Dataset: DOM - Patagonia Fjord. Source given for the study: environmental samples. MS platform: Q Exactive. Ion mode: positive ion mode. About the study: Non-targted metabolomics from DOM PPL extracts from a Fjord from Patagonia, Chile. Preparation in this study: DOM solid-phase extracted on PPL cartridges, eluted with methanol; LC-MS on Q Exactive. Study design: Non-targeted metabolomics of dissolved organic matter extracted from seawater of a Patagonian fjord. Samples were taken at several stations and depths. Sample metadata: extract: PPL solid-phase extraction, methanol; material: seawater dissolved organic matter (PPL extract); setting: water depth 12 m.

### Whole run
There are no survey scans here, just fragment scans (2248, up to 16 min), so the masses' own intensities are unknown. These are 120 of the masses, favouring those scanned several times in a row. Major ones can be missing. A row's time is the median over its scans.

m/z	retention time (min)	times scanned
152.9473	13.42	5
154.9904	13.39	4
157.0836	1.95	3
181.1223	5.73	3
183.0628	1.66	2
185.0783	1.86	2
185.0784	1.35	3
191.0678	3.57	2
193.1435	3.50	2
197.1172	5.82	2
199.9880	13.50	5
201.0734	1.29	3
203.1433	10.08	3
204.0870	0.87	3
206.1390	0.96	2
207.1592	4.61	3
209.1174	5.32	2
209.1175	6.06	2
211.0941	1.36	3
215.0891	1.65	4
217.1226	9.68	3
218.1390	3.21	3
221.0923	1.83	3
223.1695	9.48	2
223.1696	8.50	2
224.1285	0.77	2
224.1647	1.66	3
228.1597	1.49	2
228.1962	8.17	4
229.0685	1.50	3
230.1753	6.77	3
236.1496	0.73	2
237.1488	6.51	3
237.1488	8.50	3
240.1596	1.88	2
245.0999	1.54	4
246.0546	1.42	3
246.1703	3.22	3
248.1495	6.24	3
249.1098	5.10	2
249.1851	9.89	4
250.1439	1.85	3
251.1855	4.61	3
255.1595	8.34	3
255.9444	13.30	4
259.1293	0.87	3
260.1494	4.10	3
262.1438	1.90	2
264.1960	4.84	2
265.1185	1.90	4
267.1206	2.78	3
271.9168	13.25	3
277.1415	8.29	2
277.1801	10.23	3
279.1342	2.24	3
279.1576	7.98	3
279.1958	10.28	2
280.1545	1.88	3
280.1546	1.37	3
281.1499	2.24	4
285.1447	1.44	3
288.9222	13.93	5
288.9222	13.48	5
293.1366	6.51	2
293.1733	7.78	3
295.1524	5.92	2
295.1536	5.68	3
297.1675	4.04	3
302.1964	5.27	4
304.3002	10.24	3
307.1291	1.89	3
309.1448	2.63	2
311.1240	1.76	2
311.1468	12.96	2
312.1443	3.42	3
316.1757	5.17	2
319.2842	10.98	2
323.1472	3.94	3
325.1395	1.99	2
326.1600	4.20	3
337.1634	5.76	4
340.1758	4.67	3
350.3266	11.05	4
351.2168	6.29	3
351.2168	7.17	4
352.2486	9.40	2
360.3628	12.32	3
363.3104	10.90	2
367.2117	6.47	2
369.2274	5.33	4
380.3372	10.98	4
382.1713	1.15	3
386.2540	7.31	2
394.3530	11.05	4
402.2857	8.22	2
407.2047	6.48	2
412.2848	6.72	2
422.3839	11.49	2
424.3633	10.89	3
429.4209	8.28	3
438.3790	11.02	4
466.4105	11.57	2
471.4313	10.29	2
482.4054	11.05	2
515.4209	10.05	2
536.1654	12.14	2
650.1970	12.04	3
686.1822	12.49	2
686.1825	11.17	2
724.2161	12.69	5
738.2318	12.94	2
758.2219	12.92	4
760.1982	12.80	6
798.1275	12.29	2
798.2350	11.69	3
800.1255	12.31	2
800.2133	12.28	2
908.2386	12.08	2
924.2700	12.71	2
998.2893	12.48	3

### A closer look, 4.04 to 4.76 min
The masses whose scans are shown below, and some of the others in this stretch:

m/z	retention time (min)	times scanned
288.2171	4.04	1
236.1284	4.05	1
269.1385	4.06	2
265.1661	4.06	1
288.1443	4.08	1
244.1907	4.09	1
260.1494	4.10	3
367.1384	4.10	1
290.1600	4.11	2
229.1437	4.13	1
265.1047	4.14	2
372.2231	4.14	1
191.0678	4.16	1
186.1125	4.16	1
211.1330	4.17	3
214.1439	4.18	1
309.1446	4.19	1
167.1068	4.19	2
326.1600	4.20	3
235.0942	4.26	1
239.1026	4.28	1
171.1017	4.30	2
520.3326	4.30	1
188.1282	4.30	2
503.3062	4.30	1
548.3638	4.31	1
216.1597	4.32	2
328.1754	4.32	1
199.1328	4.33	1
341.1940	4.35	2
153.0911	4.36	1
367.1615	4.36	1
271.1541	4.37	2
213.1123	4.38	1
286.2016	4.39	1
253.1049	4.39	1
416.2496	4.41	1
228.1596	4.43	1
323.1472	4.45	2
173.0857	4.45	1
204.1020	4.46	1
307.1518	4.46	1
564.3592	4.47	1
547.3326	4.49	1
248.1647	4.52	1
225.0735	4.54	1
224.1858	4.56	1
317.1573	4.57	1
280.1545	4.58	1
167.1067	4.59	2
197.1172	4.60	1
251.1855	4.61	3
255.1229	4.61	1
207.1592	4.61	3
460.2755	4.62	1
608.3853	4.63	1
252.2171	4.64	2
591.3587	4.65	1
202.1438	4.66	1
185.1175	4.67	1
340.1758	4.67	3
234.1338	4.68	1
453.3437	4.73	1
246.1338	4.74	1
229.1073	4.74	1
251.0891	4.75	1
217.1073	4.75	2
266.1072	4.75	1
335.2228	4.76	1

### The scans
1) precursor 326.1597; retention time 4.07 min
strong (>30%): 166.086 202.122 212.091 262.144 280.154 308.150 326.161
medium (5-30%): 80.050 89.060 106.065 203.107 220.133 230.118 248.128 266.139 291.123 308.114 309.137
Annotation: Ion C16H24NO6+, likely [M+H]+ of C16H23NO6; structure open. (p = 0.90). Class: Carboxylic acids and derivatives.
Peak assignments:
- m/z 326.161 C16H24NO6+ precursor
- m/z 308.150 C16H22NO5+
- m/z 291.123 C16H19O5+
- m/z 280.154 C15H22NO4+
- m/z 266.139 C14H20NO4+
- m/z 262.144 C15H20NO3+
- m/z 248.128 C14H18NO3+
- m/z 230.118 C14H16NO2+
- m/z 220.133 C13H18NO2+
- m/z 212.091 C10H14NO4+
- m/z 203.107 C13H15O2+
- m/z 202.122 C13H16NO+
- m/z 166.086 C9H12NO2+
- m/z 106.065 C7H8N+
- m/z 89.060 C4H9O2+
- m/z 80.050 C5H6N+

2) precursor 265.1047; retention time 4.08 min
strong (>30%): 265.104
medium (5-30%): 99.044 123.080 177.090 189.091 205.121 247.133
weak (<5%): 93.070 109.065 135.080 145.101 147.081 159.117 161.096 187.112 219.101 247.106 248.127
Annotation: Ion C12H18NaO5+, likely [M+Na]+ of C12H18O5; structure open. (p = 0.77).
Peak assignments:
- m/z 265.104 C12H18NaO5+ precursor
- m/z 189.091 C12H13O2+
- m/z 161.096 C11H13O+
- m/z 147.081 C10H11O+
- m/z 145.101 C11H13+
- m/z 135.080 C9H11O+
- m/z 109.065 C7H9O+
- m/z 99.044 C5H7O2+
- m/z 93.070 C7H9+

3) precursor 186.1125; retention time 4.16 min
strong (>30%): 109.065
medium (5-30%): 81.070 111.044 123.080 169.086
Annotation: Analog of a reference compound (NCC1(CC(=O)O)CC2CCCC21); mass difference +1.9793, +O -CH2. Formula C9H15NO3, [M+H]+. The scaffold is a hypothesis.
Peak assignments:
- m/z 169.086 C9H13O3+
- m/z 109.065 C7H9O+
- m/z 81.070 C6H9+

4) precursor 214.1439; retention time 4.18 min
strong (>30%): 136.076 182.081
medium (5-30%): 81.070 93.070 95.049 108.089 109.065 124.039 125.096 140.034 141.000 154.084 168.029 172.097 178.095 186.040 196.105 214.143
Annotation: The ion is C11H20NO3+. (p = 0.97).
Peak assignments:
- m/z 214.143 C11H20NO3+ precursor
- m/z 172.097 C8H14NO3+
- m/z 125.096 C8H13O+
- m/z 109.065 C7H9O+
- m/z 95.049 C6H7O+
- m/z 93.070 C7H9+
- m/z 81.070 C6H9+

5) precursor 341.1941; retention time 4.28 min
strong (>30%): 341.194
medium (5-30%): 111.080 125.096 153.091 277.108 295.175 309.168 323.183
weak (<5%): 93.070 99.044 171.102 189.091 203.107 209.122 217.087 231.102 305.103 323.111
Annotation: Ion C16H30NaO6+, likely [M+Na]+ of C16H30O6; structure open. (p = 0.88).
Peak assignments:
- m/z 341.194 C16H30NaO6+ precursor
- m/z 323.183 C16H28NaO5+
- m/z 309.168 C15H26NaO5+
- m/z 203.107 C13H15O2+
- m/z 171.102 C9H15O3+
- m/z 153.091 C9H13O2+
- m/z 125.096 C8H13O+
- m/z 111.080 C7H11O+
- m/z 99.044 C5H7O2+
- m/z 93.070 C7H9+

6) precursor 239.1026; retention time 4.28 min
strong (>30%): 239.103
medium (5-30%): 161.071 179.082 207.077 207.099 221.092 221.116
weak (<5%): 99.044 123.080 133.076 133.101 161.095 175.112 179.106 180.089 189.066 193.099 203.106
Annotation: Ion C11H15N2O4+, likely [M+H]+ of C11H14N2O4; structure open. (p = 0.94).
Candidates for C11H14N2O4 [M+H]+, with the chance of each:
- 3-[5-(3-methoxy-3-oxopropyl)pyrazin-2-yl]propanoic acid, COC(=O)CCc1cnc(CCC(=O)O)cn1: 0.17
- other: 0.83
Peak assignments:
- m/z 239.103 C11H15N2O4+ precursor
- m/z 221.092 C11H13N2O3+
- m/z 207.077 C10H11N2O3+
- m/z 189.066 C10H9N2O2+
- m/z 180.089 C9H12N2O2+•
- m/z 179.082 C9H11N2O2+
- m/z 161.071 C9H9N2O+
- m/z 133.101 C10H13+
- m/z 133.076 C8H9N2+
- m/z 99.044 C5H7O2+

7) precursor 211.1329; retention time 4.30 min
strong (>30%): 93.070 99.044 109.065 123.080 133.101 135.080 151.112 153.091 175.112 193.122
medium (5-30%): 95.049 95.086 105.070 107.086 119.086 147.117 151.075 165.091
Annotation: Losses from the precursor: H2O to 193.122, 2 H2O to 175.112, C2H4O2 to 151.112, CH2O2 + H2O to 147.117. Small ions: 165.091 C10H13O2+, 153.091 C9H13O2+, 151.112 C10H15O+, 151.075 C9H11O2+, 147.117 C11H15+, 135.080 C9H11O+, 133.101 C10H13+, 119.086 C9H11+, 109.065 C7H9O+, 107.086 C8H11+, 105.070 C8H9+, 99.044 C5H7O2+, 95.086 C7H11+, 95.049 C6H7O+, 93.070 C7H9+. No formula scored well. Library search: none.

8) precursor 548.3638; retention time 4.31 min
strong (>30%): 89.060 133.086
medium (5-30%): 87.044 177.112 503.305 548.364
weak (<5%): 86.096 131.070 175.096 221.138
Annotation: Ion C24H54NO12+, likely [M+NH4]+ of C24H50O12; structure open. (p = 0.92). Class: Organooxygen compounds.
Candidates for C24H50O12 [M+NH4]+, with the chance of each:
- CCOCCOCCOCCOCCOCCOCCOCCOCCOCCOCCOCCO (in silico): 0.13
- other: 0.87
Peak assignments:
- m/z 548.364 C24H54NO12+ precursor
- m/z 503.305 C22H47O12+
- m/z 221.138 C10H21O5+
- m/z 177.112 C8H17O4+
- m/z 133.086 C6H13O3+
- m/z 131.070 C6H11O3+
- m/z 89.060 C4H9O2+
- m/z 87.044 C4H7O2+

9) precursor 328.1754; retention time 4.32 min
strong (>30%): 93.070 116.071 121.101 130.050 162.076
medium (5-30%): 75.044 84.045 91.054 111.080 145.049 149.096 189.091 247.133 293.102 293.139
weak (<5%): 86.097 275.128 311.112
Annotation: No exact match. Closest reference: a known compound, CC(=CCNC(CCC(=O)O)C(=O)O)CCC=C(C)C(=O)O ([M+H]+ 314.1598), shifted by +14.0157 (+CH2). Likely C16H25NO6, observed as [M+H]+. Reads as one more CH2 (methylated form or homolog). The link is tentative.
Peak assignments:
- m/z 162.076 C6H12NO4+
- m/z 149.096 C10H13O+
- m/z 130.050 C5H8NO3+
- m/z 116.071 C5H10NO2+
- m/z 111.080 C7H11O+
- m/z 93.070 C7H9+
- m/z 91.054 C7H7+
- m/z 84.045 C4H6NO+
- m/z 75.044 C3H7O2+

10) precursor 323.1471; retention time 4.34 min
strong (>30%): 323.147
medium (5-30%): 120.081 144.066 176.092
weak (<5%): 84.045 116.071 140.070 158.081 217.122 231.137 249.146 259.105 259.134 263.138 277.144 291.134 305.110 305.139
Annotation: Small ions: 158.081 C7H12NO3+, 144.066 C6H10NO3+, 140.070 C7H10NO2+, 120.081 C8H10N+, 116.071 C5H10NO2+, 84.045 C4H6NO+. Often a marker: 120.081 (phenylalanine immonium), 84.045 (glutamate or glutamine fragment); isomers are possible. No formula scored well. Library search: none.

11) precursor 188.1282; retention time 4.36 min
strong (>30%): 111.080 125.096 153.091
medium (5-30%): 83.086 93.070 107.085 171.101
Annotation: The ion is C9H18NO3+. (p = 1.00). Class: Lactones.
Peak assignments:
- m/z 171.101 C9H15O3+
- m/z 153.091 C9H13O2+
- m/z 125.096 C8H13O+
- m/z 111.080 C7H11O+
- m/z 107.085 C8H11+
- m/z 93.070 C7H9+
- m/z 83.086 C6H11+

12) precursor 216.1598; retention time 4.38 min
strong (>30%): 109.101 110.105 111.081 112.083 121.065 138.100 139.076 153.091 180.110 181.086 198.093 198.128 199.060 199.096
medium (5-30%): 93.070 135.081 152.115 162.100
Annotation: Ion formula probably C11H22NO3+.

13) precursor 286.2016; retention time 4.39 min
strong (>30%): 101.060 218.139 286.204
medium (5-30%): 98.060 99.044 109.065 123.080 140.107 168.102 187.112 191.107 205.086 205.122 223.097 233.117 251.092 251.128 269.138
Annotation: Ion formula probably C15H28NO4+. (p = 0.83).
Peak assignments:
- m/z 286.204 C15H28NO4+ precursor
- m/z 218.139 C10H20NO4+
- m/z 205.122 C13H17O2+
- m/z 191.107 C12H15O2+
- m/z 187.112 C13H15O+
- m/z 168.102 C9H14NO2+
- m/z 140.107 C8H14NO+
- m/z 109.065 C7H9O+
- m/z 101.060 C5H9O2+
- m/z 99.044 C5H7O2+
- m/z 98.060 C5H8NO+

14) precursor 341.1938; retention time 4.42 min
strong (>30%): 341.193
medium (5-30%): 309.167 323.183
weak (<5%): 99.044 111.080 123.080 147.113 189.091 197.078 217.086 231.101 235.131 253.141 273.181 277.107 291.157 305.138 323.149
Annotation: Ion C16H30NaO6+, likely [M+Na]+ of C16H30O6; structure open. (p = 0.97).
Peak assignments:
- m/z 341.193 C16H30NaO6+ precursor
- m/z 323.183 C16H28NaO5+
- m/z 309.167 C15H26NaO5+
- m/z 253.141 C12H22NaO4+
- m/z 235.131 C12H20NaO3+
- m/z 197.078 C8H14NaO4+
- m/z 111.080 C7H11O+
- m/z 99.044 C5H7O2+

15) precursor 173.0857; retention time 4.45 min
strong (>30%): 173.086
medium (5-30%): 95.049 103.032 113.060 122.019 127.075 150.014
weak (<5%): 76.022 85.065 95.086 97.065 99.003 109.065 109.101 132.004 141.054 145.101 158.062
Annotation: Ion formula probably C6H13N4S+. This spectrum alone may not be enough to confirm it.

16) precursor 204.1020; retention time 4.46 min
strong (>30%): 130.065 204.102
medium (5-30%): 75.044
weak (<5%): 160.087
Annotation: The ion is C12H14NO2+. (p = 0.99).
Peak assignments:
- m/z 204.102 C12H14NO2+ precursor
- m/z 130.065 C9H8N+
- m/z 75.044 C3H7O2+

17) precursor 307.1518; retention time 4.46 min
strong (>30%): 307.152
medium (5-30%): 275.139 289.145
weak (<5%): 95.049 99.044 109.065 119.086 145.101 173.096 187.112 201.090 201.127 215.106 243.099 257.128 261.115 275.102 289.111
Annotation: Ion formula probably C15H24NaO5+. (p = 0.58).
Peak assignments:
- m/z 307.152 C15H24NaO5+ precursor
- m/z 215.106 C14H15O2+
- m/z 201.127 C14H17O+
- m/z 187.112 C13H15O+
- m/z 173.096 C12H13O+
- m/z 145.101 C11H13+
- m/z 119.086 C9H11+
- m/z 109.065 C7H9O+
- m/z 99.044 C5H7O2+
- m/z 95.049 C6H7O+

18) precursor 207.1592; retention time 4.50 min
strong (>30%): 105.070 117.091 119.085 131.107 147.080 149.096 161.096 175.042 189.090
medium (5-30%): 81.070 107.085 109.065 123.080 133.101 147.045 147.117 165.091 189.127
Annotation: Ion C10H23O4+, likely [M+H]+ of C10H22O4; structure open.

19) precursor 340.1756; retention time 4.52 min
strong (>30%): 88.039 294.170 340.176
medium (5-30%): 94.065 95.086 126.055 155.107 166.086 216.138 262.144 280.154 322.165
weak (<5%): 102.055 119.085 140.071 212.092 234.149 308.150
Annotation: Ion C17H26NO6+, likely [M+H]+ of C17H25NO6; structure open. (p = 0.93). Class: Carboxylic acids and derivatives.
Peak assignments:
- m/z 340.176 C17H26NO6+ precursor
- m/z 322.165 C17H24NO5+
- m/z 308.150 C16H22NO5+
- m/z 294.170 C16H24NO4+
- m/z 280.154 C15H22NO4+
- m/z 262.144 C15H20NO3+
- m/z 234.149 C14H20NO2+
- m/z 216.138 C14H18NO+
- m/z 212.092 C10H14NO4+
- m/z 166.086 C9H12NO2+
- m/z 155.107 C9H15O2+
- m/z 140.071 C7H10NO2+
- m/z 126.055 C6H8NO2+
- m/z 119.085 C9H11+
- m/z 102.055 C4H8NO2+
- m/z 95.086 C7H11+
- m/z 94.065 C6H8N+
- m/z 88.039 C3H6NO2+

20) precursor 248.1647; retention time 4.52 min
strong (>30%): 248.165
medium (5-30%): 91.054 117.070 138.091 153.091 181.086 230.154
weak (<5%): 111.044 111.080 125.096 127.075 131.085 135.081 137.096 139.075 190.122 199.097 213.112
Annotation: Ion C15H22NO2+, likely [M+H]+ of C15H21NO2; structure open. (p = 0.83).
Peak assignments:
- m/z 248.165 C15H22NO2+ precursor
- m/z 230.154 C15H20NO+
- m/z 190.122 C12H16NO+
- m/z 153.091 C9H13O2+
- m/z 139.075 C8H11O2+
- m/z 138.091 C8H12NO+
- m/z 137.096 C9H13O+
- m/z 135.081 C9H11O+
- m/z 131.085 C10H11+
- m/z 127.075 C7H11O2+
- m/z 125.096 C8H13O+
- m/z 117.070 C9H9+
- m/z 111.080 C7H11O+
- m/z 111.044 C6H7O2+
- m/z 91.054 C7H7+

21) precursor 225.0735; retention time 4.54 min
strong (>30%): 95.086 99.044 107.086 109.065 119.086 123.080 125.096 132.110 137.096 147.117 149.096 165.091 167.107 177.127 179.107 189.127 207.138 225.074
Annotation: Ion formula probably C9H14NaO5+. A better scan would help confirm this.

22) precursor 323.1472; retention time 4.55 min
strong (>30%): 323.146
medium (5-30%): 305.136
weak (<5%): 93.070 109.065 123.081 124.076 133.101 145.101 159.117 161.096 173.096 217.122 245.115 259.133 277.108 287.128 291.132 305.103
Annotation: Ion formula probably C15H24NaO6+. (p = 0.60).
Peak assignments:
- m/z 323.146 C15H24NaO6+ precursor
- m/z 305.136 C15H22NaO5+
- m/z 245.115 C13H18NaO3+
- m/z 217.122 C14H17O2+
- m/z 173.096 C12H13O+
- m/z 161.096 C11H13O+
- m/z 159.117 C12H15+
- m/z 145.101 C11H13+
- m/z 133.101 C10H13+
- m/z 109.065 C7H9O+
- m/z 93.070 C7H9+

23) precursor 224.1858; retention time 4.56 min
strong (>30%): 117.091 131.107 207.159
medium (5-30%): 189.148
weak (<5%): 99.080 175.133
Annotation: Elutes with scan 18, and the two masses fit one molecule, C10H22O4, as [M+H]+ there and [M+NH4]+ here. The ion is then C10H26NO4+.
Candidates for C10H22O4 [M+NH4]+, with the chance of each:
- COCC(C)OCC(C)OCC(C)O: 0.08
- 3-[3-(3-methoxypropoxy)propoxy]propan-1-ol, COCCCOCCCOCCCO: 0.07
- 1-[1-(2-methoxypropoxy)propan-2-yloxy]propan-2-ol, COC(C)COCC(C)OCC(C)O: 0.07
- 1-[2-(2-methoxypropoxy)propoxy]propan-2-ol, COC(C)COC(C)COCC(C)O: 0.03
- other: 0.75
Peak assignments:
- m/z 207.159 C10H23O4+
- m/z 189.148 C10H21O3+
- m/z 131.107 C7H15O2+
- m/z 117.091 C6H13O2+
- m/z 99.080 C6H11O+

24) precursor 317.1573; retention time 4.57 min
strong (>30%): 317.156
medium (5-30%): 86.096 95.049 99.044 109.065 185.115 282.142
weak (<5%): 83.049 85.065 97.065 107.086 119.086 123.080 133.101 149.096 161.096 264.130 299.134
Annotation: Losses from the precursor: C5H8O4 to 185.115. Small ions: 149.096 C10H13O+, 133.101 C10H13+, 119.086 C9H11+, 109.065 C7H9O+, 107.086 C8H11+, 99.044 C5H7O2+, 97.065 C6H9O+, 95.049 C6H7O+, 86.096 C5H12N+, 85.065 C5H9O+, 83.049 C5H7O+. Often a marker: 86.096 (leucine or isoleucine immonium); isomers are possible. No formula scored well. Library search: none.

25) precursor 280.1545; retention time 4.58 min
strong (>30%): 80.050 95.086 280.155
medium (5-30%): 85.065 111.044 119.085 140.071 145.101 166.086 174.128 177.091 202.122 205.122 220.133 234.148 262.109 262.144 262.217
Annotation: The ion is C15H22NO4+. (p = 0.98).
Peak assignments:
- m/z 280.155 C15H22NO4+ precursor
- m/z 262.144 C15H20NO3+
- m/z 234.148 C14H20NO2+
- m/z 220.133 C13H18NO2+
- m/z 205.122 C13H17O2+
- m/z 202.122 C13H16NO+
- m/z 177.091 C11H13O2+
- m/z 174.128 C12H16N+
- m/z 166.086 C9H12NO2+
- m/z 145.101 C11H13+
- m/z 140.071 C7H10NO2+
- m/z 119.085 C9H11+
- m/z 111.044 C6H7O2+
- m/z 95.086 C7H11+
- m/z 85.065 C5H9O+
- m/z 80.050 C5H6N+

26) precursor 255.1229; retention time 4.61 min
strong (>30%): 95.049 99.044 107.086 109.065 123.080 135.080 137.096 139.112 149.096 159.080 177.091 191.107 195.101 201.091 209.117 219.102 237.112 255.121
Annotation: Ion C13H19O5+, likely [M+H]+ of C13H18O5; structure open. (p = 0.80).
Candidates for C13H18O5 [M+H]+, with the chance of each:
- CC12CCC3CCCC4CC(=O)OC(O1)C34OO2: 0.18
- CC(=O)C(CC(=O)O)C1=C(O)CC(C)(C)CC1=O: 0.03
- other: 0.79
Peak assignments:
- m/z 255.121 C13H19O5+ precursor
- m/z 237.112 C13H17O4+
- m/z 219.102 C13H15O3+
- m/z 209.117 C12H17O3+
- m/z 201.091 C13H13O2+
- m/z 195.101 C11H15O3+
- m/z 191.107 C12H15O2+
- m/z 177.091 C11H13O2+
- m/z 159.080 C11H11O+
- m/z 149.096 C10H13O+
- m/z 139.112 C9H15O+
- m/z 137.096 C9H13O+
- m/z 135.080 C9H11O+
- m/z 109.065 C7H9O+
- m/z 107.086 C8H11+
- m/z 99.044 C5H7O2+
- m/z 95.049 C6H7O+

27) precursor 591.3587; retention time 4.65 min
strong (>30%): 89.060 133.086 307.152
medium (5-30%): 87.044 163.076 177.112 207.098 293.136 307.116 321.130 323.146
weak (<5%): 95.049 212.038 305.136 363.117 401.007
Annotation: [M+H]+ of C26H54O14: HO-PEG13-OH, OCCOCCOCCOCCOCCOCCOCCOCCOCCOCCOCCOCCOCCO. (p = 0.92). Class: Organooxygen compounds.
Candidates for C26H54O14 [M+H]+, with the chance of each:
- HO-PEG13-OH, OCCOCCOCCOCCOCCOCCOCCOCCOCCOCCOCCOCCOCCO: 0.92
- other: 0.08
Peak assignments:
- m/z 177.112 C8H17O4+ from *CCOCCOCCOCCO
- m/z 163.076 C10H11O2+
- m/z 133.086 C6H13O3+ from *CCOCCOCCO
- m/z 95.049 C6H7O+
- m/z 89.060 C4H9O2+ from *CCOCCO
- m/z 87.044 C4H7O2+

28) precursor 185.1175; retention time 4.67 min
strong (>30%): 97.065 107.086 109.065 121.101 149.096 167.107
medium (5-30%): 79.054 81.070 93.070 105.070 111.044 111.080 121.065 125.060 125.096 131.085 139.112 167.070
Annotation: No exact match. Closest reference: Loliolide, CC1(C)CC(O)CC2(C)OC(=O)C=C12 ([M+H]+ 197.1172), shifted by -12.0000 (-C). Ion C10H17O3+, neutral C10H16O3. Treat the relationship as a lead only.
Peak assignments:
- m/z 167.107 C10H15O2+
- m/z 149.096 C10H13O+
- m/z 139.112 C9H15O+
- m/z 131.085 C10H11+
- m/z 125.096 C8H13O+
- m/z 125.060 C7H9O2+
- m/z 121.065 C8H9O+
- m/z 111.080 C7H11O+
- m/z 111.044 C6H7O2+
- m/z 109.065 C7H9O+
- m/z 107.086 C8H11+
- m/z 105.070 C8H9+
- m/z 97.065 C6H9O+
- m/z 93.070 C7H9+
- m/z 81.070 C6H9+
- m/z 79.054 C6H7+

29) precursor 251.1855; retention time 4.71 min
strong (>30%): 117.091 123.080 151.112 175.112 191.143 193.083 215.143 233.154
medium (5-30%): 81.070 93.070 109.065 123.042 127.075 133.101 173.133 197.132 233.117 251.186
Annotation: Ion C12H27O5+, likely [M+H]+ of C12H26O5; structure open.

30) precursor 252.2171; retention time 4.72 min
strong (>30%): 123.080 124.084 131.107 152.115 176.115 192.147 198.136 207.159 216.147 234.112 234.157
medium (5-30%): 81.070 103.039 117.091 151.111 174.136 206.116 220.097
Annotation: Ion formula probably C12H30NO4+.

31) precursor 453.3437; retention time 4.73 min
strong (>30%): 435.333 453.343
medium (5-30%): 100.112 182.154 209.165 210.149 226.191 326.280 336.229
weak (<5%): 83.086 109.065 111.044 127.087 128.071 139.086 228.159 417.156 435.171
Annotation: The ion is C24H45N4O4+. (p = 1.00). Class: Lactams.
Peak assignments:
- m/z 453.343 C24H45N4O4+ precursor
- m/z 435.333 C24H43N4O3+
- m/z 336.229 C18H30N3O3+
- m/z 326.280 C18H36N3O2+
- m/z 228.159 C12H22NO3+
- m/z 226.191 C12H24N3O+
- m/z 210.149 C12H20NO2+
- m/z 209.165 C12H21N2O+
- m/z 182.154 C11H20NO+
- m/z 139.086 C7H11N2O+
- m/z 128.071 C6H10NO2+
- m/z 127.087 C6H11N2O+
- m/z 111.044 C6H7O2+
- m/z 109.065 C7H9O+
- m/z 100.112 C6H14N+
- m/z 83.086 C6H11+

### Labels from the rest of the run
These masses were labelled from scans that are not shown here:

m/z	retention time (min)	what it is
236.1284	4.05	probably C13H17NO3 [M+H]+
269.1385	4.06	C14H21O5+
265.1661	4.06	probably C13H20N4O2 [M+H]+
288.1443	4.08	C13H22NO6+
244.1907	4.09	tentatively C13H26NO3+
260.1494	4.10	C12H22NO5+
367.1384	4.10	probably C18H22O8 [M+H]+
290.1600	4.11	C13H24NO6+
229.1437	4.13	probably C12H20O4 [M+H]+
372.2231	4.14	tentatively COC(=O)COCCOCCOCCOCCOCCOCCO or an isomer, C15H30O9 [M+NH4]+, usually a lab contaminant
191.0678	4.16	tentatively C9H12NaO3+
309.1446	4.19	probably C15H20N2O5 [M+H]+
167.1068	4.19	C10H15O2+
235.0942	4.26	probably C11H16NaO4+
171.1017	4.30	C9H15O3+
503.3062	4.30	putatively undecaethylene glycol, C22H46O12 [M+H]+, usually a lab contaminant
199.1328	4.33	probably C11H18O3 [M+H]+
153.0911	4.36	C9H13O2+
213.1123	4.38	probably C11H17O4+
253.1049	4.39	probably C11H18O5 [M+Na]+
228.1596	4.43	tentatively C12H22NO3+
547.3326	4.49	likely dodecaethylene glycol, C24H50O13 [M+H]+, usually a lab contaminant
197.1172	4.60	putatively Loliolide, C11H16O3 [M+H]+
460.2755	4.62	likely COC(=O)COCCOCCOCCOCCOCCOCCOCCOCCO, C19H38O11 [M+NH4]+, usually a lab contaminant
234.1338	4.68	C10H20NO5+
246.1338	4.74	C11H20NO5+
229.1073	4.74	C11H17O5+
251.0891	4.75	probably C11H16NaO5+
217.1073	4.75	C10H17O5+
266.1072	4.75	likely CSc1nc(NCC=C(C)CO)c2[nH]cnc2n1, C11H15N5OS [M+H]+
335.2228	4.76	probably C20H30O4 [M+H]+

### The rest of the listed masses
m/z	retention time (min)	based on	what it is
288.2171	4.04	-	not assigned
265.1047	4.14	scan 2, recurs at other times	probably C12H18O5 [M+Na]+ (perhaps background, or a peak's tail)
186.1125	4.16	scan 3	probably C9H15NO3 [M+H]+
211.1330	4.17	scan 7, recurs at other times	not assigned (perhaps background, or a peak's tail)
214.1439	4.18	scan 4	C11H20NO3+
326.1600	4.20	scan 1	probably C16H23NO6 [M+H]+
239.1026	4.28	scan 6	probably C11H14N2O4 [M+H]+
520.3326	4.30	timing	probably [M+NH4]+ of the molecule that gives 503.3062 (putatively undecaethylene glycol), usually a lab contaminant
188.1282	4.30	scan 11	C9H18NO3+
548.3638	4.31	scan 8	probably C24H50O12 [M+NH4]+, in a PEG-type series, so probably a contaminant
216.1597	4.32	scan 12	tentatively C11H22NO3+
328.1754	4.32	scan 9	probably C16H25NO6 [M+H]+
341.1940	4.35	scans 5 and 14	probably C16H30O6 [M+Na]+
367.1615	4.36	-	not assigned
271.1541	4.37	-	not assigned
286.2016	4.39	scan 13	tentatively C15H28NO4+
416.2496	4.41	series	likely a PEG-type polymer or detergent, in a series 44.026 Da apart in neutral mass
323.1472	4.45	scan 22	tentatively C15H24NaO6+
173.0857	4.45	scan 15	tentatively C6H13N4S+
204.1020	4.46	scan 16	C12H14NO2+
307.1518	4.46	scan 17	tentatively C15H24NaO5+
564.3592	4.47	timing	probably [M+NH4]+ of the molecule that gives 547.3326 (likely dodecaethylene glycol), usually a lab contaminant
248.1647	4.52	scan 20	probably C15H21NO2 [M+H]+
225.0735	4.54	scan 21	tentatively C9H14NaO5+
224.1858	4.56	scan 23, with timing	probably [M+NH4]+ of the molecule that gives 207.1592 (C10H22O4)
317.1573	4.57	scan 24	not assigned
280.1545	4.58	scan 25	C15H22NO4+
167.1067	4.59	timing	probably [M+H-H2O]+ of the molecule that gives 185.1175 (C10H16O3)
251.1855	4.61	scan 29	probably C12H26O5 [M+H]+
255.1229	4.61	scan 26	probably C13H18O5 [M+H]+
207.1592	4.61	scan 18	probably C10H22O4 [M+H]+
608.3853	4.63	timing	probably [M+NH4]+ of the molecule that gives 591.3587 (HO-PEG13-OH), usually a lab contaminant
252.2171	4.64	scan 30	tentatively C12H30NO4+
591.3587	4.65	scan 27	HO-PEG13-OH, C26H54O14 [M+H]+, usually a lab contaminant
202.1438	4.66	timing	probably [M+NH4]+ of the molecule that gives 185.1175 (C10H16O3)
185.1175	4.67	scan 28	probably C10H16O3 [M+H]+
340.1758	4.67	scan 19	probably C17H25NO6 [M+H]+
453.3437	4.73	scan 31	C24H45N4O4+

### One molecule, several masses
- At 4.30 min, 2 masses probably come from one molecule, putatively undecaethylene glycol (C22H46O12), usually a lab contaminant: 503.3062 [M+H]+ and 520.3326 [M+NH4]+.
- At 4.49 min, 2 masses probably come from one molecule, likely dodecaethylene glycol (C24H50O13), usually a lab contaminant: 547.3326 [M+H]+ and 564.3592 [M+NH4]+.
- At 4.61 min, 2 masses probably come from one molecule, C10H22O4: 207.1592 [M+H]+ and 224.1858 [M+NH4]+.
- At 4.65 min, 2 masses probably come from one molecule, HO-PEG13-OH (C26H54O14), usually a lab contaminant: 591.3587 [M+H]+ and 608.3853 [M+NH4]+.
- At 4.67 min, 3 masses probably come from one molecule, C10H16O3: 185.1175 [M+H]+, 202.1438 [M+NH4]+ and 167.1067 [M+H-H2O]+.